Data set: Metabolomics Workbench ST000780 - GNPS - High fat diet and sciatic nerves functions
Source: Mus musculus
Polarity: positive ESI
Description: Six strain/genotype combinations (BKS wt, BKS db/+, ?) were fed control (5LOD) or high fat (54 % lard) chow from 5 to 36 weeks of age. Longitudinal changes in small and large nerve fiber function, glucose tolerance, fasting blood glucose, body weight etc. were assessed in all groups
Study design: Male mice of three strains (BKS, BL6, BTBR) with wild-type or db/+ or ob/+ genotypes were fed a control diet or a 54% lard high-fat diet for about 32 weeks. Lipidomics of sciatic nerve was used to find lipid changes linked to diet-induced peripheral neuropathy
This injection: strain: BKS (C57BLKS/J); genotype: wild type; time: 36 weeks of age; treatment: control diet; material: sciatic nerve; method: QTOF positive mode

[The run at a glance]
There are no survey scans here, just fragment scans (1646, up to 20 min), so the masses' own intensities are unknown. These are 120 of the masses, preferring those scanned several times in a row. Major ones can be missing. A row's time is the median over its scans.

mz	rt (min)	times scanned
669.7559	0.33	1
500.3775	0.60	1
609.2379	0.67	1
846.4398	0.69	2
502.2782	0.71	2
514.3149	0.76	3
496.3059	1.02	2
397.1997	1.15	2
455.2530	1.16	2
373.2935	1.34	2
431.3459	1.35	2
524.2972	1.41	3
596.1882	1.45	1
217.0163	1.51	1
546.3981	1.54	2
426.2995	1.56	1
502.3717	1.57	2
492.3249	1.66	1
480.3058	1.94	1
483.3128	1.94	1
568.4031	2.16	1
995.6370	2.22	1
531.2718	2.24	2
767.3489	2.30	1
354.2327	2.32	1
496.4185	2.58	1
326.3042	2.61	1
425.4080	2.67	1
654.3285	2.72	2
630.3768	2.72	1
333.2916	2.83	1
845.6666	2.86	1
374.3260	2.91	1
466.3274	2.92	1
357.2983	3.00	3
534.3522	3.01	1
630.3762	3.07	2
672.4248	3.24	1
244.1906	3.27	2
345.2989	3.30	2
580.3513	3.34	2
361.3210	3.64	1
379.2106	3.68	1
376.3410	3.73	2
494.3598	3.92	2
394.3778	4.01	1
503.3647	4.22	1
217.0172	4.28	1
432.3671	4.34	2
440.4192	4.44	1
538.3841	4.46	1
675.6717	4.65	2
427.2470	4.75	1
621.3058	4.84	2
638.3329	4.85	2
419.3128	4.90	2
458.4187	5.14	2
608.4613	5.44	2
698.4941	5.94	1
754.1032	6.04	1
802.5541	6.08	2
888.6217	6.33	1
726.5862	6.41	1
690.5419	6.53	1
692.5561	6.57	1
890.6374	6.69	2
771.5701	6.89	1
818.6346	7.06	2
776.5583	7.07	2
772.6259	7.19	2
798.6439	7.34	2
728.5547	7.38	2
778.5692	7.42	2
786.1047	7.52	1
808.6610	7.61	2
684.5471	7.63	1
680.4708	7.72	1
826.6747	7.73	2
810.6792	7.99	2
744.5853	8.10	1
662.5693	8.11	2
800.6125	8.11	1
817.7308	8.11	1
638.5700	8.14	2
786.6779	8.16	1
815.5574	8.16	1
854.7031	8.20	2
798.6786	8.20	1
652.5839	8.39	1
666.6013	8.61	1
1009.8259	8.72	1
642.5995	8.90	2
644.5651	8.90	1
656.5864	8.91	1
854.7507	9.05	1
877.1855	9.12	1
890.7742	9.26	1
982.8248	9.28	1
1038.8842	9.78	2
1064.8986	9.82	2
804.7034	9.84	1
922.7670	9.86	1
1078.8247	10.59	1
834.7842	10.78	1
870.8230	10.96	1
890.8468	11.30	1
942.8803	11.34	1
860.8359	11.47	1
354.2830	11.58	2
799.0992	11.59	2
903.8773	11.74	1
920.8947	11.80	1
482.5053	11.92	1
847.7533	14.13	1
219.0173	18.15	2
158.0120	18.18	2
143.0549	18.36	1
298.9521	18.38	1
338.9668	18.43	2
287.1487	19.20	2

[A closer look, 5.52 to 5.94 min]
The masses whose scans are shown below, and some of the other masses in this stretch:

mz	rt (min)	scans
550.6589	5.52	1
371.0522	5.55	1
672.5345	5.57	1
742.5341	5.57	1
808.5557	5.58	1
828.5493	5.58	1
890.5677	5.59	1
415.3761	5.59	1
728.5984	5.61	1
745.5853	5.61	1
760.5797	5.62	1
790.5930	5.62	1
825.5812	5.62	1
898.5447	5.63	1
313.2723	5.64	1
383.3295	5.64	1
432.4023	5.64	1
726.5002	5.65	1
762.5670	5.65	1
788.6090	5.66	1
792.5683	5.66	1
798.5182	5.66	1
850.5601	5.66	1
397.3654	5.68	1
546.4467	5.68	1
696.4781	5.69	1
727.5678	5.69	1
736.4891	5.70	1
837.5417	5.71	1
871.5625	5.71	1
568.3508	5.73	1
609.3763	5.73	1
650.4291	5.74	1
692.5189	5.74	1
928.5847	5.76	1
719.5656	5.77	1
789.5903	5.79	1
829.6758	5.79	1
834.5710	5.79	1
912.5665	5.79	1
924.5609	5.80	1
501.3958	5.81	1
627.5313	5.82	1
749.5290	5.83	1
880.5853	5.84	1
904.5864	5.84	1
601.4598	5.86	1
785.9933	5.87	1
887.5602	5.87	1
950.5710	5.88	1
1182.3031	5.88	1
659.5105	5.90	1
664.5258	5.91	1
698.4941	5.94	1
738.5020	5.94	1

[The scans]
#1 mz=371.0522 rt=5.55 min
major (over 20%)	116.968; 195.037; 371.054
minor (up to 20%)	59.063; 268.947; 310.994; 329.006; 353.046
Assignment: Reads as metal adduct ion.

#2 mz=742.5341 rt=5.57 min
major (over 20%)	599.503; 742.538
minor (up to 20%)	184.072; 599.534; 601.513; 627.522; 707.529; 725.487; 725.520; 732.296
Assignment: Tentative composition C41H77NO8P+. Class: Glycerophospholipids.
Fragment ions:
742.538: C41H77NO8P+ precursor
599.503: C39H67O4+

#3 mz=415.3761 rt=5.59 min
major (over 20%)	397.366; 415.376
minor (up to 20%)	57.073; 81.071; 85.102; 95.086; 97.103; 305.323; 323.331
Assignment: A weak lead: MG 22:0, C25H50O4, [M+H]+.
Fragment ions:
415.376: C25H51O4+ precursor
397.366: C25H49O3+ (loss of H2O)
323.331: C22H43O+ (loss of C3H8O3)
95.086: C7H11+
85.102: C6H13+

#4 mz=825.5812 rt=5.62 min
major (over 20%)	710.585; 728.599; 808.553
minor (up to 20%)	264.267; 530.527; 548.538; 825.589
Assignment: C42H85N2O11S+; most likely C42H81NO11S as [M+NH4]+. No structure assigned. Class: Sphingolipids.
Fragment ions:
825.589: C42H85N2O11S+ precursor
728.599: C42H82NO8+ (loss of H3NO3S)
548.538: C36H70NO2+
530.527: C36H68NO+
264.267: C18H34N+

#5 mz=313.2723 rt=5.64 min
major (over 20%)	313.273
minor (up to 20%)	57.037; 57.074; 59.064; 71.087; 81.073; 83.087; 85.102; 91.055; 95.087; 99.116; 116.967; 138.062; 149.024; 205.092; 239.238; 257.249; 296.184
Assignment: Low-mass fragments fit 99.116 C7H15+, 91.055 C7H7+, 85.102 C6H13+. Formula: undetermined. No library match.

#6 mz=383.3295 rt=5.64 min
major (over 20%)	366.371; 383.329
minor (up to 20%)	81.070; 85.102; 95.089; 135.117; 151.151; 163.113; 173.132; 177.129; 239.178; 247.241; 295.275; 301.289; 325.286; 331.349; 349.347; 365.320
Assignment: Tentative composition C27H43O+.

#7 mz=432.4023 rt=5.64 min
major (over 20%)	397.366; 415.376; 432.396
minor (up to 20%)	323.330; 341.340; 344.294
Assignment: Comes out with scan 3, and the two masses fit one molecule, C25H50O4, as [M+H]+ there and [M+NH4]+ here. A weak lead: MG 22:0, C25H50O4, [M+NH4]+.
Fragment ions:
415.376: C25H51O4+ (loss of NH3)
397.366: C25H49O3+ (loss of H2O + NH3)
341.340: C22H45O2+ (loss of C3H9NO2)
323.330: C22H43O+

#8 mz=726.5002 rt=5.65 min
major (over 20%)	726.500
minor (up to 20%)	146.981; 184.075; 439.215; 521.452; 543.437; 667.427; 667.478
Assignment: [M+Na]+ of PC 30:1, C38H74NO8P.
Fragment ions:
726.500: C38H74NNaO8P+ precursor
667.427: C35H65NaO8P+ (loss of C3H9N)
184.075: C12H10NO+
146.981: C2H5NaO4P+

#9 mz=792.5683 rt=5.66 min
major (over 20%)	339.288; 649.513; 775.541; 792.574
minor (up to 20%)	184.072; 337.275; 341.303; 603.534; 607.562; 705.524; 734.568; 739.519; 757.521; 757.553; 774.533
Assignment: C42H83NO10P+; most likely C42H79O10P as [M+NH4]+. No structure assigned. Class: Glycerophospholipids. A better scan would help confirm this.
Fragment ions:
792.574: C42H83NO10P+ precursor
734.568: C40H81NO8P+ (loss of C2H2O2)
603.534: C39H71O4+
341.303: C21H41O3+
339.288: C21H39O3+
337.275: C21H37O3+

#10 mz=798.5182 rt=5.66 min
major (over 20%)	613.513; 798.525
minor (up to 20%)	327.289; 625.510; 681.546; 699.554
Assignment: C43H77NO10P+; most likely C43H76NO10P as [M+H]+. No structure assigned. Class: Glycerophospholipids.
Fragment ions:
798.525: C43H77NO10P+ precursor
327.289: C20H39O3+

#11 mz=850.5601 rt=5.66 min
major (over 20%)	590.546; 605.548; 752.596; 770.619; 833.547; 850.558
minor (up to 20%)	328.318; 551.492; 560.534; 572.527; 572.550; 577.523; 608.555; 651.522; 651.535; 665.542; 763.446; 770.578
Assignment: Tentative composition C44H84NO12S+. A better scan would help confirm this.
Fragment ions:
833.547: C44H81O12S+ (loss of NH3)
770.619: C44H84NO9+ (loss of SO3)
665.542: C37H77O7S+
605.548: C39H73O4+
577.523: C37H69O4+

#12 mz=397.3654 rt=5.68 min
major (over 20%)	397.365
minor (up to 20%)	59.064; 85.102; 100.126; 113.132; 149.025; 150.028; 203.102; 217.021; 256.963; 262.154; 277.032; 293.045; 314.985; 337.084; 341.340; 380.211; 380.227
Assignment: Tentative composition C25H49O3+. This ion alone may not settle the call.

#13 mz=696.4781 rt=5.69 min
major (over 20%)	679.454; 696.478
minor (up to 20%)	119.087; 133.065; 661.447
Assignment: Neutral losses: NH3 to 679.454. Low-mass fragments fit 119.087 C9H11+. Formula: undetermined. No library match.

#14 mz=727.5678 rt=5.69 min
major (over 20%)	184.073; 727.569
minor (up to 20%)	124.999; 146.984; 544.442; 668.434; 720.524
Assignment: C41H80N2O6P+; most likely C41H79N2O6P as [M+H]+. No structure assigned.
Fragment ions:
727.569: C41H80N2O6P+ precursor
184.073: C5H15NO4P+
146.984: C4H4O4P+

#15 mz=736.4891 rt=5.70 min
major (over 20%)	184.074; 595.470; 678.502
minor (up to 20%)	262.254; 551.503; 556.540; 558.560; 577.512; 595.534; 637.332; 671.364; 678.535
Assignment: Composition C41H71NO8P+; not identified further.

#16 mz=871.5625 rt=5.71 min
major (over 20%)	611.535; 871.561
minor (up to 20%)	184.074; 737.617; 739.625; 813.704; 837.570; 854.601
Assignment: Tentative composition C47H84O12P+. This ion alone may not settle the call.

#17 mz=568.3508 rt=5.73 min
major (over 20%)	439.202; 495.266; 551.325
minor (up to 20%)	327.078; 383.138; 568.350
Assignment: C34H51NO4P+; most likely C34H47O4P as [M+NH4]+. No structure assigned.
Fragment ions:
568.350: C34H51NO4P+ precursor
551.325: C34H48O4P+ (loss of NH3)
495.266: C30H40O4P+ (loss of C4H11N)
439.202: C26H32O4P+
383.138: C22H24O4P+
327.078: C18H16O4P+
Ranked candidates for C34H47O4P [M+NH4]+:
bis(2,4-ditert-butylphenyl) phenyl phosphate, CC(C)(C)c1ccc(OP(=O)(Oc2ccccc2)Oc2ccc(C(C)(C)C)cc2C(C)(C)C)c(C(C)(C)C)c1: 0.22
CC(C)(C)c1ccc(OP(=O)(Oc2ccc(C(C)(C)C)cc2)Oc2ccc(C(C)(C)C)cc2C(C)(C)C)cc1 (in silico): 0.12
something else: 0.66

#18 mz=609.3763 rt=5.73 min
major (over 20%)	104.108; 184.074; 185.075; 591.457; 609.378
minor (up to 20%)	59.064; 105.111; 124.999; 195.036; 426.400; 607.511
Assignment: Tentative composition C36H54N2O4P+. This ion alone may not settle the call.
Fragment ions:
609.378: C36H54N2O4P+ precursor
184.074: C5H15NO4P+
104.108: C5H14NO+

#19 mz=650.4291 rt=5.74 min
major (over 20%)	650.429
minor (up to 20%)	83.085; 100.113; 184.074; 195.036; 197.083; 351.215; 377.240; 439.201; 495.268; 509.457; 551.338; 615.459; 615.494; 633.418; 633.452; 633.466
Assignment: Low-mass fragments fit 100.113 C6H14N+, 83.085 C6H11+. Formula: undetermined. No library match.

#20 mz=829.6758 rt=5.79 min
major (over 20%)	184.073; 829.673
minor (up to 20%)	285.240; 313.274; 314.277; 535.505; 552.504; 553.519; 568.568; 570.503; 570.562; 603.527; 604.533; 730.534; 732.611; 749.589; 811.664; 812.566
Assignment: Tentative composition C47H94N2O7P+.
Fragment ions:
829.673: C47H94N2O7P+ precursor
811.664: C47H92N2O6P+ (loss of H2O)
604.533: C38H70NO4+
570.562: C39H72NO+
570.503: C34H69NO3P+
568.568: C36H74NO3+
535.505: C35H67O3+
313.274: C19H37O3+
184.073: C5H15NO4P+

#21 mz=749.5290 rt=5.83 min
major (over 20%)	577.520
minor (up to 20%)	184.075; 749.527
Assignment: C40H78O10P+; most likely C40H77O10P as [M+H]+. No structure assigned. Class: Glycerophospholipids.
Fragment ions:
749.527: C40H78O10P+ precursor
577.520: C37H69O4+

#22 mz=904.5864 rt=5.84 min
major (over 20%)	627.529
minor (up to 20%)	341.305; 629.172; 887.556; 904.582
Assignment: PI 38:4, C47H83O13P, [M+NH4]+; phosphatidylinositol by its class-specific fragments.
Fragment ions:
904.582: C47H87NO13P+ precursor
341.305: C21H41O3+

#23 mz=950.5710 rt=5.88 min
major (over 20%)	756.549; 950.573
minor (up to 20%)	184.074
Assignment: Tentative composition C49H86NNaO13P+. This ion alone may not settle the call.

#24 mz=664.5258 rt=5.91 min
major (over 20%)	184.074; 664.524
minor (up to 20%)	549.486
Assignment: ether phosphatidylcholine; PC O-28:0; C36H74NO7P; [M+H]+. Sum composition; the individual chains are not resolved.
Fragment ions:
664.524: C36H75NO7P+ precursor
549.486: C35H65O4+
184.074: C5H15NO4P+

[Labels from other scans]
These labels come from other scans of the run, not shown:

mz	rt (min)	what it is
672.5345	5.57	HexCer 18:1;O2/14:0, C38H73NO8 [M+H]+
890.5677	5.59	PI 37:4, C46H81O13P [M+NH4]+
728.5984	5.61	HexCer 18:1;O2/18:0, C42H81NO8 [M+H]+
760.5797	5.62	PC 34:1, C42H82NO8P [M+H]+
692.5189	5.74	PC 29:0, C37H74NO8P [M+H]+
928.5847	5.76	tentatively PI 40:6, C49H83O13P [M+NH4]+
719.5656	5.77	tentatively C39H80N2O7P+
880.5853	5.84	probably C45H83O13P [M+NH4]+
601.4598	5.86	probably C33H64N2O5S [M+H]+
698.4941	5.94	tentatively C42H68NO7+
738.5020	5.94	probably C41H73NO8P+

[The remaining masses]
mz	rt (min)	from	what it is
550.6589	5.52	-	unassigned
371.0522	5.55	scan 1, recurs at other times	probably a metal adduct ion (perhaps background, or a peak's tail)
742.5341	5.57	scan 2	tentatively C41H77NO8P+
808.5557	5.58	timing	probably [M+H]+ of the molecule that gives 825.5812 (C42H81NO11S)
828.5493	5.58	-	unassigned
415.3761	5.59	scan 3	tentatively MG 22:0, C25H50O4 [M+H]+
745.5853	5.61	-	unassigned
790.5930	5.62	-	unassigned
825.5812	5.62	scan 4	probably C42H81NO11S [M+NH4]+
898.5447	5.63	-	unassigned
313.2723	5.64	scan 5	unassigned
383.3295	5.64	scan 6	tentatively C27H43O+
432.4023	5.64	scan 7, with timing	probably [M+NH4]+ of the molecule that gives 415.3761 (tentatively MG 22:0)
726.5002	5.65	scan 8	PC 30:1, C38H74NO8P [M+Na]+
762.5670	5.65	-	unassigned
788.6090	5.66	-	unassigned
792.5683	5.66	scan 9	probably C42H79O10P [M+NH4]+
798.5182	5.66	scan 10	probably C43H76NO10P [M+H]+
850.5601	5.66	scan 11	tentatively C44H84NO12S+
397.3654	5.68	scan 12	tentatively C25H49O3+
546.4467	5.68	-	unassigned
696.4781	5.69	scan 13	unassigned
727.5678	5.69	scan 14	probably C41H79N2O6P [M+H]+
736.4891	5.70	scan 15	probably C41H71NO8P+
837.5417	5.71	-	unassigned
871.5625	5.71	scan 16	tentatively C47H84O12P+
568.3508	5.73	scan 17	probably C34H47O4P [M+NH4]+
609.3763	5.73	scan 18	tentatively C36H54N2O4P+
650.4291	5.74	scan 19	unassigned
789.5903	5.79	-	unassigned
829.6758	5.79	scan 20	tentatively C47H94N2O7P+
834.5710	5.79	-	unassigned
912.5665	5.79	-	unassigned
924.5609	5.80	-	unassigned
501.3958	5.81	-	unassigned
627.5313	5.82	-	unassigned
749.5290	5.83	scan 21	probably C40H77O10P [M+H]+
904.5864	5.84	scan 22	PI 38:4, C47H83O13P [M+NH4]+
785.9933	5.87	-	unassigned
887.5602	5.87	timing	probably [M+H]+ of the molecule that gives 904.5864 (PI 38:4)
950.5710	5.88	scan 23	tentatively C49H86NNaO13P+
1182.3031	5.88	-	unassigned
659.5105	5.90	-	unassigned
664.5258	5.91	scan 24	PC O-28:0, C36H74NO7P [M+H]+

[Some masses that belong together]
- At 5.59 min, 2 masses probably come from one molecule, tentatively MG 22:0 (C25H50O4): 415.3761 [M+H]+ and 432.4023 [M+NH4]+.
- At 5.62 min, 2 masses probably come from one molecule, C42H81NO11S: 825.5812 [M+NH4]+ and 808.5557 [M+H]+.
- At 5.84 min, 2 masses probably come from one molecule, PI 38:4 (C47H83O13P): 904.5864 [M+NH4]+ and 887.5602 [M+H]+.